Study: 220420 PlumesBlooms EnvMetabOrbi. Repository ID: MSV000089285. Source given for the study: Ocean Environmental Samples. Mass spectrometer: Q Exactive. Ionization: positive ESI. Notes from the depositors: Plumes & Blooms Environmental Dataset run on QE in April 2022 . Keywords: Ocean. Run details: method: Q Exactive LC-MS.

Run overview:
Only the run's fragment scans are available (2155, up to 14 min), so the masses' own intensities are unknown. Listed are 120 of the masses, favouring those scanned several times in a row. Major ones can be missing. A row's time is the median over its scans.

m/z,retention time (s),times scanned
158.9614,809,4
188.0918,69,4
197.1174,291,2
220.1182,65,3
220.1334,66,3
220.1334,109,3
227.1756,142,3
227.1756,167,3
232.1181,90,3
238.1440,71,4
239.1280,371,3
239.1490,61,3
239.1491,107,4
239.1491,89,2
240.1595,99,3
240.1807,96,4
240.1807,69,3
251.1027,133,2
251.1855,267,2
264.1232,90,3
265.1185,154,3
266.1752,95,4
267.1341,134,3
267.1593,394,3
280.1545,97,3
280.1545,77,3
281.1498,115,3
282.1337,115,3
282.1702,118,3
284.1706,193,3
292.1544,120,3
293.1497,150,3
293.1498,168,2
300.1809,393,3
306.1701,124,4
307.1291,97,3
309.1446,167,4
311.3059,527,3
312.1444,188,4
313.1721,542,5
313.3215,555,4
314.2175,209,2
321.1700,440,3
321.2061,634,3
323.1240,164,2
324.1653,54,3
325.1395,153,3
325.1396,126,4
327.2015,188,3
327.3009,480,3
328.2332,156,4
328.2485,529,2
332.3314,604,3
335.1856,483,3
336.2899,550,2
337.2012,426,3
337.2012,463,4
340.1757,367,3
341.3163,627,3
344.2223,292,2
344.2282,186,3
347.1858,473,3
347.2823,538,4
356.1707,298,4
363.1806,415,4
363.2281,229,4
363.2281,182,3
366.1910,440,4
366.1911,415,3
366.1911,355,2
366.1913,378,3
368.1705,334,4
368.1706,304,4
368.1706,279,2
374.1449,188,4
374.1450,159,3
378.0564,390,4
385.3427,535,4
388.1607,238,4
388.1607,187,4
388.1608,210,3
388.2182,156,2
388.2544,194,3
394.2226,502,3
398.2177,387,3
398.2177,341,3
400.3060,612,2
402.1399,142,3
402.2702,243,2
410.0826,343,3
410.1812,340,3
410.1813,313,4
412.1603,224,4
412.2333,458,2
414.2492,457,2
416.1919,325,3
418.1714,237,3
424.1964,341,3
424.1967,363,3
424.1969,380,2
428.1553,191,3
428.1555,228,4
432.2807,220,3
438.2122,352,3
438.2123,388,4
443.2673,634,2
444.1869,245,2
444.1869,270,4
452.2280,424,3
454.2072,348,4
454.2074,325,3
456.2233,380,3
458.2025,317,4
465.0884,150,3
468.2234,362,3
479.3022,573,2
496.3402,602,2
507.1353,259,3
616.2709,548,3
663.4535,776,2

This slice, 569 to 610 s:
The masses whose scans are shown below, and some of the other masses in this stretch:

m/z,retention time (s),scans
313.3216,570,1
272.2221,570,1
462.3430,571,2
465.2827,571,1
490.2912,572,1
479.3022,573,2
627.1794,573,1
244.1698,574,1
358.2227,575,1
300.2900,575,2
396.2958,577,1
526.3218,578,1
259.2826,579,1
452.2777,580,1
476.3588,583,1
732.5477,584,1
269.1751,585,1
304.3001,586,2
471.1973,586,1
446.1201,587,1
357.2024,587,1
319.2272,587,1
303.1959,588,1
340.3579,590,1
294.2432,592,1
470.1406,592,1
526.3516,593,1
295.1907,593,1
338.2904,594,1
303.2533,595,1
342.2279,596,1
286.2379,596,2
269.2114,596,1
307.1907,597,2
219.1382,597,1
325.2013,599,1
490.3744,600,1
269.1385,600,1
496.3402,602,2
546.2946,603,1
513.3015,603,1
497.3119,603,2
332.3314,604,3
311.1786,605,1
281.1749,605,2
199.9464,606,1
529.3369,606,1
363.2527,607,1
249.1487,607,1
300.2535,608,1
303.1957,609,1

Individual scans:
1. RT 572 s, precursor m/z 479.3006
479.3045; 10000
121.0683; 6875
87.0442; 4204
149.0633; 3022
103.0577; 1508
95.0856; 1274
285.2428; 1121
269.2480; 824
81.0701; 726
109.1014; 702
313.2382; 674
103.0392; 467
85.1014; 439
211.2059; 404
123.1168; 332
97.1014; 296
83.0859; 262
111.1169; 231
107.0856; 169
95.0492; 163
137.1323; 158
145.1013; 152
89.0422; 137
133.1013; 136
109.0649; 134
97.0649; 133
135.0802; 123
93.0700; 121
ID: By mass alone: 109.1014 C8H13+, 103.0392 C4H7O3+, 95.0856 C7H11+, 87.0442 C4H7O2+, 85.1014 C6H13+, 81.0701 C6H9+.

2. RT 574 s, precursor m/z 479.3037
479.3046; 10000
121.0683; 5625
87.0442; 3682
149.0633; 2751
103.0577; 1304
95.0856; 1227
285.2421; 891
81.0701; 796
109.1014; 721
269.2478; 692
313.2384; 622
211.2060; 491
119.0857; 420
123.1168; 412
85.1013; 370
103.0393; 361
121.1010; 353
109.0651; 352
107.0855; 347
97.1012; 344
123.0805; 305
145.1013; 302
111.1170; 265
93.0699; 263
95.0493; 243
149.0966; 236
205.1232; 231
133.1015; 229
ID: Ranked ion formulas (unconfirmed): C24H47O7S+ 0.81. Top candidate: [M+H]+ of C24H46O7S. Under C24H47O7S+: assigned ions: 313.2384 C18H33O4+, 285.2421 C17H33O3+, 269.2478 C17H33O2+, 211.2060 C14H27O+, 205.1232 C13H17O2+, 149.0966 C10H13O+, 149.0633 C6H13O2S+, 145.1013 C11H13+, 133.1015 C10H13+, 123.1168 C9H15+, 123.0805 C8H11O+, 121.1010 C9H13+, 121.0683 C5H13OS+, 119.0857 C9H11+, 111.1170 C8H15+, 109.1014 C8H13+, 109.0651 C7H9O+, 107.0855 C8H11+, 103.0577 C5H11S+, 103.0393 C4H7O3+, 97.1012 C7H13+, 95.0856 C7H11+, 95.0493 C6H7O+, 93.0699 C7H9+, 87.0442 C4H7O2+, 85.1013 C6H13+, 81.0701 C6H9+.

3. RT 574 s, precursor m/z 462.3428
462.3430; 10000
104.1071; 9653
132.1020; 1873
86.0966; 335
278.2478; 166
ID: Tentatively LDGCC 14:0, CCCCCCCCCCCCCC(=O)OCC(O)COC(OCC[N+](C)(C)C)C(=O)[O-] or a related isomer (C24H47NO7, [M+H]+).
Peak assignments: 104.1071 C5H14NO+; 132.1020 C6H14NO2+; 462.3430 C24H48NO7+ (precursor)

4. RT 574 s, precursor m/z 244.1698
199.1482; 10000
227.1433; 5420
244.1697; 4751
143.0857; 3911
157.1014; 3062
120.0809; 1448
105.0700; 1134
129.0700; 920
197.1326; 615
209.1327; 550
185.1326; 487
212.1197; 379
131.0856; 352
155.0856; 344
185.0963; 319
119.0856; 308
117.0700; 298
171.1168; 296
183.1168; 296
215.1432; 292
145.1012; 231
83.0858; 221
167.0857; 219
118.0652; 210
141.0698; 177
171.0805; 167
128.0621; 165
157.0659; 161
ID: The ion is C16H22NO+.
Peak assignments: 105.0700 C8H9+ loss of C8H13NO; 120.0809 C8H10N+ loss of C8H12O; 129.0700 C10H9+ loss of C6H13NO; 143.0857 C11H11+ loss of C5H11NO; 157.1014 C12H13+ loss of C4H9NO; 185.1326 C14H17+ loss of C2H5NO; 197.1326 C15H17+ loss of CH5NO; 199.1482 C15H19+ loss of CH3NO; 209.1327 C16H17+ loss of H2O + NH3; 227.1433 C16H19O+ loss of NH3; 244.1697 C16H22NO+ (precursor)

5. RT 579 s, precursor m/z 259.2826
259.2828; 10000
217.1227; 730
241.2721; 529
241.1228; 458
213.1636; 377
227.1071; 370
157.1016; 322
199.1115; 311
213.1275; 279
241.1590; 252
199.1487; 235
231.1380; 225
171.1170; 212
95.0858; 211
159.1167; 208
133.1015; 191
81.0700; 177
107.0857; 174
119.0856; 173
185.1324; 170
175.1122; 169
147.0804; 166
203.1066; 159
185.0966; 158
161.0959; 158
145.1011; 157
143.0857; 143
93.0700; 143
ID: Neutral losses: H2O to 241.2721.

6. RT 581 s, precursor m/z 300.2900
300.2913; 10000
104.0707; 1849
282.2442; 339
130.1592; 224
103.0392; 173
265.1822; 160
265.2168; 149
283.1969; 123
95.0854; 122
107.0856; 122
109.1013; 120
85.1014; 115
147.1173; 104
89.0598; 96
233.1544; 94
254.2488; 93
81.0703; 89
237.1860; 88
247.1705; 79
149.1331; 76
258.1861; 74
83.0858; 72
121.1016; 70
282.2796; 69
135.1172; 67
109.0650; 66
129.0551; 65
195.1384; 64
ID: Best ion formula, uncertain: C18H38NO2+.
Peak assignments: 81.0703 C6H9+; 85.1014 C6H13+; 95.0854 C7H11+; 104.0707 C4H10NO2+ loss of C14H28; 107.0856 C8H11+; 109.1013 C8H13+; 130.1592 C8H20N+ loss of C10H18O2; 147.1173 C11H15+; 149.1331 C11H17+; 254.2488 C16H32NO+ loss of C2H6O; 300.2913 C18H38NO2+ (precursor)

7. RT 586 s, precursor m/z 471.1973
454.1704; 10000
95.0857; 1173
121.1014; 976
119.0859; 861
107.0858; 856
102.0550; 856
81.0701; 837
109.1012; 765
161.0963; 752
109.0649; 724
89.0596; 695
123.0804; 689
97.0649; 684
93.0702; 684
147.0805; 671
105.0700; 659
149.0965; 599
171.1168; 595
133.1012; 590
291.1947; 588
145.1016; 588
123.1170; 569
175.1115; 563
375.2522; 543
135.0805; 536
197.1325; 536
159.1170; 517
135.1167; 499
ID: Formula only (level 4): C21H27NO10, [M+NH4]+.
Peak assignments: 81.0701 C6H9+; 89.0596 C4H9O2+; 93.0702 C7H9+; 95.0857 C7H11+; 97.0649 C6H9O+; 102.0550 C4H8NO2+; 105.0700 C8H9+; 107.0858 C8H11+; 109.0649 C7H9O+; 109.1012 C8H13+; 119.0859 C9H11+; 121.1014 C9H13+; 123.0804 C8H11O+; 123.1170 C9H15+; 133.1012 C10H13+; 135.0805 C9H11O+; 135.1167 C10H15+; 145.1016 C11H13+; 147.0805 C10H11O+; 149.0965 C10H13O+; 159.1170 C12H15+; 161.0963 C11H13O+; 171.1168 C13H15+; 175.1115 C12H15O+; 197.1325 C15H17+; 454.1704 C21H28NO10+ loss of NH3

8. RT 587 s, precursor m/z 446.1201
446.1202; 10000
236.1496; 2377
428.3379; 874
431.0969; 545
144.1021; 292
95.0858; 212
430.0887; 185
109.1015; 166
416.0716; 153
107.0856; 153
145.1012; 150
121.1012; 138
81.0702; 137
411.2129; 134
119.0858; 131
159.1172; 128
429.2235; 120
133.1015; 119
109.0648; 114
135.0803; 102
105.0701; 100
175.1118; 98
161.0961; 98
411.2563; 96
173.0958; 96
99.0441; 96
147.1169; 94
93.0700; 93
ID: By mass alone: 159.1172 C12H15+, 145.1012 C11H13+, 144.1021 C7H14NO2+, 133.1015 C10H13+, 121.1012 C9H13+, 119.0858 C9H11+, 109.1015 C8H13+, 107.0856 C8H11+, 95.0858 C7H11+, 81.0702 C6H9+.

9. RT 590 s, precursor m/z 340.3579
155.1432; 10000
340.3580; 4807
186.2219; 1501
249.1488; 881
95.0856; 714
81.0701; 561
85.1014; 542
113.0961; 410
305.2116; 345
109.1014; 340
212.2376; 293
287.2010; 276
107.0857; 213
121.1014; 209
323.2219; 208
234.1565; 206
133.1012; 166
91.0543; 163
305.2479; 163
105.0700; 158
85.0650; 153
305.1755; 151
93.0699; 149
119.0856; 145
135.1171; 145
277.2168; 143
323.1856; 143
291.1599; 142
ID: The ion is C22H46NO+.
Peak assignments: 81.0701 C6H9+; 85.1014 C6H13+; 95.0856 C7H11+; 113.0961 C7H13O+; 155.1432 C10H19O+ loss of C12H27N; 186.2219 C12H28N+ loss of C10H18O; 340.3580 C22H46NO+ (precursor)

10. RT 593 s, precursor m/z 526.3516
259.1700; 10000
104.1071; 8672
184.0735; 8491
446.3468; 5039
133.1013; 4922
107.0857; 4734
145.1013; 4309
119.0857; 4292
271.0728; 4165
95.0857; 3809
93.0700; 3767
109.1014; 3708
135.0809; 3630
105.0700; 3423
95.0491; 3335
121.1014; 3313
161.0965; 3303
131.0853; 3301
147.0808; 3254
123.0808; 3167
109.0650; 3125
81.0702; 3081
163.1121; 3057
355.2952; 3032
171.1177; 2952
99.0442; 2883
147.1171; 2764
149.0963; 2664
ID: A weak lead: LPC 17:0;O, C25H52NO8P, [M+H]+. A better scan would help confirm this.
Peak assignments: 81.0702 C6H9+; 93.0700 C7H9+; 95.0491 C6H7O+; 95.0857 C7H11+; 99.0442 C5H7O2+; 104.1071 C5H14NO+; 105.0700 C8H9+; 107.0857 C8H11+; 109.0650 C7H9O+; 109.1014 C8H13+; 119.0857 C9H11+; 121.1014 C9H13+; 123.0808 C8H11O+; 131.0853 C10H11+; 133.1013 C10H13+; 135.0809 C9H11O+; 145.1013 C11H13+; 147.0808 C10H11O+; 147.1171 C11H15+; 149.0963 C10H13O+; 161.0965 C11H13O+; 163.1121 C11H15O+; 171.1177 C13H15+; 184.0735 C5H15NO4P+; 259.1700 C17H23O2+; 271.0728 C12H16O5P+

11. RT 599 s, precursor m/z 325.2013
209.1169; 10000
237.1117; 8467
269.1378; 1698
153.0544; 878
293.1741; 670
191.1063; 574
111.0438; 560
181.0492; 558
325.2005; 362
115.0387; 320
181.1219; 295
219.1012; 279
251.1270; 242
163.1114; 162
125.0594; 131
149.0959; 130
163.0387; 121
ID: C18H29O5+; most likely C18H28O5 as [M+H]+. No structure assigned.
Peak assignments: 111.0438 C6H7O2+; 153.0544 C8H9O3+ loss of C10H20O2; 181.0492 C9H9O4+ loss of C9H20O; 191.1063 C12H15O2+ loss of C6H14O3; 209.1169 C12H17O3+ loss of C6H12O2; 237.1117 C13H17O4+ loss of C5H12O; 269.1378 C14H21O5+ loss of C4H8; 293.1741 C17H25O4+ loss of CH4O; 325.2005 C18H29O5+ (precursor)

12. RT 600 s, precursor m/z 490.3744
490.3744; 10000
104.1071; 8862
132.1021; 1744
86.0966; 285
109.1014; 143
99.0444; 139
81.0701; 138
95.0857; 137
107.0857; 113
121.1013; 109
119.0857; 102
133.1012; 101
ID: The ion is C26H52NO7+.
Peak assignments: 104.1071 C5H14NO+; 132.1021 C6H14NO2+; 490.3744 C26H52NO7+ (precursor)

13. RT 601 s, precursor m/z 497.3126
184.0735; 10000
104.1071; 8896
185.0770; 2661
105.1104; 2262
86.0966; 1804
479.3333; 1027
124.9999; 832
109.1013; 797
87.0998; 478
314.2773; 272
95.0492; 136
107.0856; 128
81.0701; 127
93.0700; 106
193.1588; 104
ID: By mass alone: 109.1013 C8H13+, 104.1071 C5H14NO+, 86.0966 C5H12N+. Commonly read as 104.1071 (choline), though other structures fit.

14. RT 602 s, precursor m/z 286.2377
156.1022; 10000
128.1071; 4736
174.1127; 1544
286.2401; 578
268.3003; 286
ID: C16H32NO3+; most likely C16H31NO3 as [M+H]+. No structure assigned.
Peak assignments: 128.1071 C7H14NO+ loss of C9H18O2; 156.1022 C8H14NO2+ loss of C8H18O; 174.1127 C8H16NO3+ loss of C8H16; 286.2401 C16H32NO3+ (precursor)

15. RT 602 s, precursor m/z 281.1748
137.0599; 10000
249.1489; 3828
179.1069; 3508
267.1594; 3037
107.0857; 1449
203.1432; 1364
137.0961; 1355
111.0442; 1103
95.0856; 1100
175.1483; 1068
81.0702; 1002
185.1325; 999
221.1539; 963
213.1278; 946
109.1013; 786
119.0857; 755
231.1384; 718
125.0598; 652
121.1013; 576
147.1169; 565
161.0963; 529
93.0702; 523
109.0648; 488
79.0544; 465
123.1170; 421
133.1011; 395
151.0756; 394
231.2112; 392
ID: C16H25O4+; most likely C16H24O4 as [M+H]+. No structure assigned.
Peak assignments: 79.0544 C6H7+; 81.0702 C6H9+; 93.0702 C7H9+ loss of C9H16O4; 95.0856 C7H11+ loss of C9H14O4; 107.0857 C8H11+ loss of C8H14O4; 109.0648 C7H9O+ loss of C9H16O3; 109.1013 C8H13+ loss of C8H12O4; 111.0442 C6H7O2+ loss of C10H18O2; 119.0857 C9H11+ loss of C7H14O4; 121.1013 C9H13+ loss of C7H12O4; 123.1170 C9H15+ loss of C7H10O4; 125.0598 C7H9O2+ loss of C9H16O2; 137.0599 C8H9O2+ loss of C8H16O2; 137.0961 C9H13O+ loss of C7H12O3; 147.1169 C11H15+ loss of C5H10O4; 161.0963 C11H13O+ loss of C5H12O3; 175.1483 C13H19+ loss of C3H6O4; 179.1069 C11H15O2+ loss of C5H10O2; 185.1325 C14H17+; 203.1432 C14H19O+ loss of C2H6O3; 213.1278 C15H17O+; 221.1539 C14H21O2+ loss of C2H4O2; 231.1384 C15H19O2+; 249.1489 C15H21O3+ loss of CH4O; 267.1594 C15H23O4+ loss of CH2

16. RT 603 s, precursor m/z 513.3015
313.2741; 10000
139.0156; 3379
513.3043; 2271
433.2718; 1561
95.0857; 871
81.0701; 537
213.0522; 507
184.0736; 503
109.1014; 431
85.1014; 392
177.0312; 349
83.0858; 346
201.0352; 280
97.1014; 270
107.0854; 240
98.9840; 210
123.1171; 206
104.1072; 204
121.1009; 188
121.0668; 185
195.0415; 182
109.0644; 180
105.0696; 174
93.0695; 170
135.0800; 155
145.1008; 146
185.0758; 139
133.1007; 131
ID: Ranked ion formulas (unconfirmed): C29H46NaO4S+ 0.11. By mass alone: 95.0857 C7H11+, 81.0701 C6H9+.

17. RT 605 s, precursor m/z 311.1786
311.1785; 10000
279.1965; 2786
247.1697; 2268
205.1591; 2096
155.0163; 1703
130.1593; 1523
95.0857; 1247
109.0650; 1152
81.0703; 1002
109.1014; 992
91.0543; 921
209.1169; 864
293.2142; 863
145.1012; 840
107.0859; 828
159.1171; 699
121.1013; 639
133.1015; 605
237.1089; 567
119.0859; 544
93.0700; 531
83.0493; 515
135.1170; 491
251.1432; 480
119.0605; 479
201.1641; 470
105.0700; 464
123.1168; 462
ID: C16H27N2O2S+; most likely C16H26N2O2S as [M+H]+. No structure assigned. A better scan would help confirm this.
Peak assignments: 81.0703 C6H9+; 83.0493 C5H7O+; 91.0543 C7H7+; 93.0700 C7H9+; 95.0857 C7H11+; 105.0700 C8H9+; 107.0859 C8H11+; 109.0650 C7H9O+; 109.1014 C8H13+; 119.0605 C7H7N2+ loss of C9H20O2S; 119.0859 C9H11+ loss of C7H16N2O2S; 121.1013 C9H13+ loss of C7H14N2O2S; 123.1168 C9H15+ loss of C7H12N2O2S; 130.1593 C8H20N+ loss of C8H7NO2S; 133.1015 C10H13+ loss of C6H14N2O2S; 135.1170 C10H15+ loss of C6H12N2O2S; 145.1012 C11H13+ loss of C5H14N2O2S; 155.0163 C7H7O2S+ loss of C9H20N2; 159.1171 C12H15+ loss of C4H12N2O2S; 201.1641 C15H21+ loss of CH6N2O2S; 205.1591 C14H21O+ loss of C2H6N2OS; 247.1697 C16H23O2+ loss of H4N2S; 311.1785 C16H27N2O2S+ (precursor)
Structure candidates for C16H26N2O2S [M+H]+, most likely first: N,N-dibutyl-N'-(4-methylphenyl)sulfonylmethanimidamide, CCCCN(C=NS(=O)(=O)c1ccc(C)cc1)CCCC (0.33); other (0.67)

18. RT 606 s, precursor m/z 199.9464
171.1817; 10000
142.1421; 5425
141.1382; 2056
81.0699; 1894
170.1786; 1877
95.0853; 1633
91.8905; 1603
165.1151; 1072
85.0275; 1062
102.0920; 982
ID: Not annotated.

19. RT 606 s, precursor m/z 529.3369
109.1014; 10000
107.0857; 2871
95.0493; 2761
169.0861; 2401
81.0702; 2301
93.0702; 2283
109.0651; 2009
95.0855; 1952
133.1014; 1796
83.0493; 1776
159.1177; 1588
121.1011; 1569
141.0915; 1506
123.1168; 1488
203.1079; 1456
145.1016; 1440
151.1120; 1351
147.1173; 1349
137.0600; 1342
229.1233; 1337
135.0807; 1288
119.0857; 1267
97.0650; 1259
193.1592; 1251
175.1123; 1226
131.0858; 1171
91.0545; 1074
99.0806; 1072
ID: The ion is C28H49O9+. This ion alone may not settle the call.
Peak assignments: 81.0702 C6H9+; 83.0493 C5H7O+; 91.0545 C7H7+; 93.0702 C7H9+; 95.0493 C6H7O+; 95.0855 C7H11+; 97.0650 C6H9O+; 99.0806 C6H11O+; 107.0857 C8H11+; 109.0651 C7H9O+; 109.1014 C8H13+; 119.0857 C9H11+; 121.1011 C9H13+; 123.1168 C9H15+; 131.0858 C10H11+; 133.1014 C10H13+; 135.0807 C9H11O+; 137.0600 C8H9O2+; 141.0915 C8H13O2+; 145.1016 C11H13+; 147.1173 C11H15+; 151.1120 C10H15O+; 159.1177 C12H15+; 169.0861 C9H13O3+; 175.1123 C12H15O+; 193.1592 C13H21O+; 229.1233 C15H17O2+

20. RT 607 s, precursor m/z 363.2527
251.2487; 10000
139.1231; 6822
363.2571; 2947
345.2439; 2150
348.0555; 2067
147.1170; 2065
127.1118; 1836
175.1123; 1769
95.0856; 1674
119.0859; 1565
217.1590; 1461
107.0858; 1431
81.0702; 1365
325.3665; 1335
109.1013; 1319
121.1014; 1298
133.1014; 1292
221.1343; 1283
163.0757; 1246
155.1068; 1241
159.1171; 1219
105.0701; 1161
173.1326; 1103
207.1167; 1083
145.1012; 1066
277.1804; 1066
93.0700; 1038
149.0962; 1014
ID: C22H35O4+; most likely C22H34O4 as [M+H]+. No structure assigned.
Peak assignments: 81.0702 C6H9+; 93.0700 C7H9+; 95.0856 C7H11+; 105.0701 C8H9+; 107.0858 C8H11+; 109.1013 C8H13+; 119.0859 C9H11+; 121.1014 C9H13+; 127.1118 C8H15O+; 133.1014 C10H13+; 145.1012 C11H13+; 147.1170 C11H15+; 149.0962 C10H13O+; 155.1068 C9H15O2+; 159.1171 C12H15+; 163.0757 C10H11O2+; 173.1326 C13H17+ loss of C9H18O4; 175.1123 C12H15O+ loss of C10H20O3; 217.1590 C15H21O+ loss of C7H14O3; 277.1804 C17H25O3+ loss of C5H10O; 363.2571 C22H35O4+ (precursor)

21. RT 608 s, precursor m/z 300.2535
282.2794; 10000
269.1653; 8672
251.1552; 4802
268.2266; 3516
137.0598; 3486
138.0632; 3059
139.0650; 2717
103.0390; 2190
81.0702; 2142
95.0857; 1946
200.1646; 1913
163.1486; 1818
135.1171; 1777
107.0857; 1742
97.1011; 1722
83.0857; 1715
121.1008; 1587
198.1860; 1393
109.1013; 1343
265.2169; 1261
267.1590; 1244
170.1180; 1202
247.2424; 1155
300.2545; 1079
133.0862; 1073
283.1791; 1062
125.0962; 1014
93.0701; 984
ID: The ion is C17H34NO3+. A better scan would help confirm this.
Peak assignments: 81.0702 C6H9+; 83.0857 C6H11+; 93.0701 C7H9+; 95.0857 C7H11+; 97.1011 C7H13+; 103.0390 C4H7O3+ loss of C13H27N; 107.0857 C8H11+; 109.1013 C8H13+ loss of C9H21NO3; 121.1008 C9H13+; 125.0962 C8H13O+ loss of C9H21NO2; 135.1171 C10H15+; 137.0598 C8H9O2+; 163.1486 C12H19+; 170.1180 C9H16NO2+ loss of C8H18O; 198.1860 C12H24NO+ loss of C5H10O2; 200.1646 C11H22NO2+ loss of C6H12O; 265.2169 C17H29O2+ loss of H2O + NH3; 268.2266 C16H30NO2+ loss of CH4O; 300.2545 C17H34NO3+ (precursor)

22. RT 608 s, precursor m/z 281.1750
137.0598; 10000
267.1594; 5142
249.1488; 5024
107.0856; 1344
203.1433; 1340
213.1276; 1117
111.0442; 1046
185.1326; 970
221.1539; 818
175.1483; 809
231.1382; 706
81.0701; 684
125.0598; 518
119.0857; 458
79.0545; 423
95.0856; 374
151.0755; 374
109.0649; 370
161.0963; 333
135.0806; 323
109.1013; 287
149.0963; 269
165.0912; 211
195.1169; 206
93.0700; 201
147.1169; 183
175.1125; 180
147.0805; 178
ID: C16H25O4+; most likely C16H24O4 as [M+H]+. No structure assigned.
Peak assignments: 79.0545 C6H7+; 81.0701 C6H9+; 107.0856 C8H11+ loss of C8H14O4; 111.0442 C6H7O2+ loss of C10H18O2; 119.0857 C9H11+ loss of C7H14O4; 125.0598 C7H9O2+ loss of C9H16O2; 137.0598 C8H9O2+ loss of C8H16O2; 175.1483 C13H19+ loss of C3H6O4; 185.1326 C14H17+; 203.1433 C14H19O+ loss of C2H6O3; 213.1276 C15H17O+; 221.1539 C14H21O2+ loss of C2H4O2; 231.1382 C15H19O2+; 249.1488 C15H21O3+ loss of CH4O; 267.1594 C15H23O4+ loss of CH2

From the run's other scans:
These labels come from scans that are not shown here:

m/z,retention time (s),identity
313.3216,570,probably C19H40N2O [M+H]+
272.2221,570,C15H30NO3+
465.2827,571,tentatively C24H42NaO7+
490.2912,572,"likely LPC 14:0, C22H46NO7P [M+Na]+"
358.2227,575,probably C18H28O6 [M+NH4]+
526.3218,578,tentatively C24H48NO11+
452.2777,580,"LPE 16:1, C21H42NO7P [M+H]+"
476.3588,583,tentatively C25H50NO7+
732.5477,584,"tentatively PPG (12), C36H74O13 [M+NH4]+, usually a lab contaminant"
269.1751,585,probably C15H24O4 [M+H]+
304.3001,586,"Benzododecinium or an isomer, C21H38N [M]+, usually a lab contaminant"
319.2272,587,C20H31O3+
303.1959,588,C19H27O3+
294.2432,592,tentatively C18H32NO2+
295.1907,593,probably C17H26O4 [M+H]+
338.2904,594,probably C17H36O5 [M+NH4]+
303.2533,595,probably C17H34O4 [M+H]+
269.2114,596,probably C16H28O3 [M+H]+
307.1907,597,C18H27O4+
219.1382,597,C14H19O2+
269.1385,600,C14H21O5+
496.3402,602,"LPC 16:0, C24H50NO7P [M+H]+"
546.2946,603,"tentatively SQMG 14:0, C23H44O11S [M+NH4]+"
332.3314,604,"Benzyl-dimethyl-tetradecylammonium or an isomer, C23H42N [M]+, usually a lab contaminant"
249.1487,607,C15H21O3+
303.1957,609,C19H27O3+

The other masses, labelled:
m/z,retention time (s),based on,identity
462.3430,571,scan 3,"tentatively LDGCC 14:0 or an isomer, C24H47NO7 [M+H]+"
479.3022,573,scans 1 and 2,no label
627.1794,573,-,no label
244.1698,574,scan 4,C16H22NO+
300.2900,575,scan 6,tentatively C18H38NO2+
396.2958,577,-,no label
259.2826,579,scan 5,no label
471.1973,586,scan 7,probably C21H27NO10 [M+NH4]+
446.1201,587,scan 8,no label
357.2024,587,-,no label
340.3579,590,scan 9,C22H46NO+
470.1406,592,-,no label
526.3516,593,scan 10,"tentatively LPC 17:0;O, C25H52NO8P [M+H]+"
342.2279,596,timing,probably [M+NH4]+ of the molecule that gives 325.2013 (C18H28O5)
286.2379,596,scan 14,probably C16H31NO3 [M+H]+
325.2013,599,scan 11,probably C18H28O5 [M+H]+
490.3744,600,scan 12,C26H52NO7+
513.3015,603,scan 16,no label
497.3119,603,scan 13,no label
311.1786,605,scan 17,probably C16H26N2O2S [M+H]+
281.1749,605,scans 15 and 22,probably C16H24O4 [M+H]+
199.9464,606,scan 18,no label
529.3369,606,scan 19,probably C28H49O9+
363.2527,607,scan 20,probably C22H34O4 [M+H]+
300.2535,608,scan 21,probably C17H34NO3+

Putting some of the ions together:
- At 599 s, 2 masses probably come from one molecule, C18H28O5: 325.2013 [M+H]+ and 342.2279 [M+NH4]+.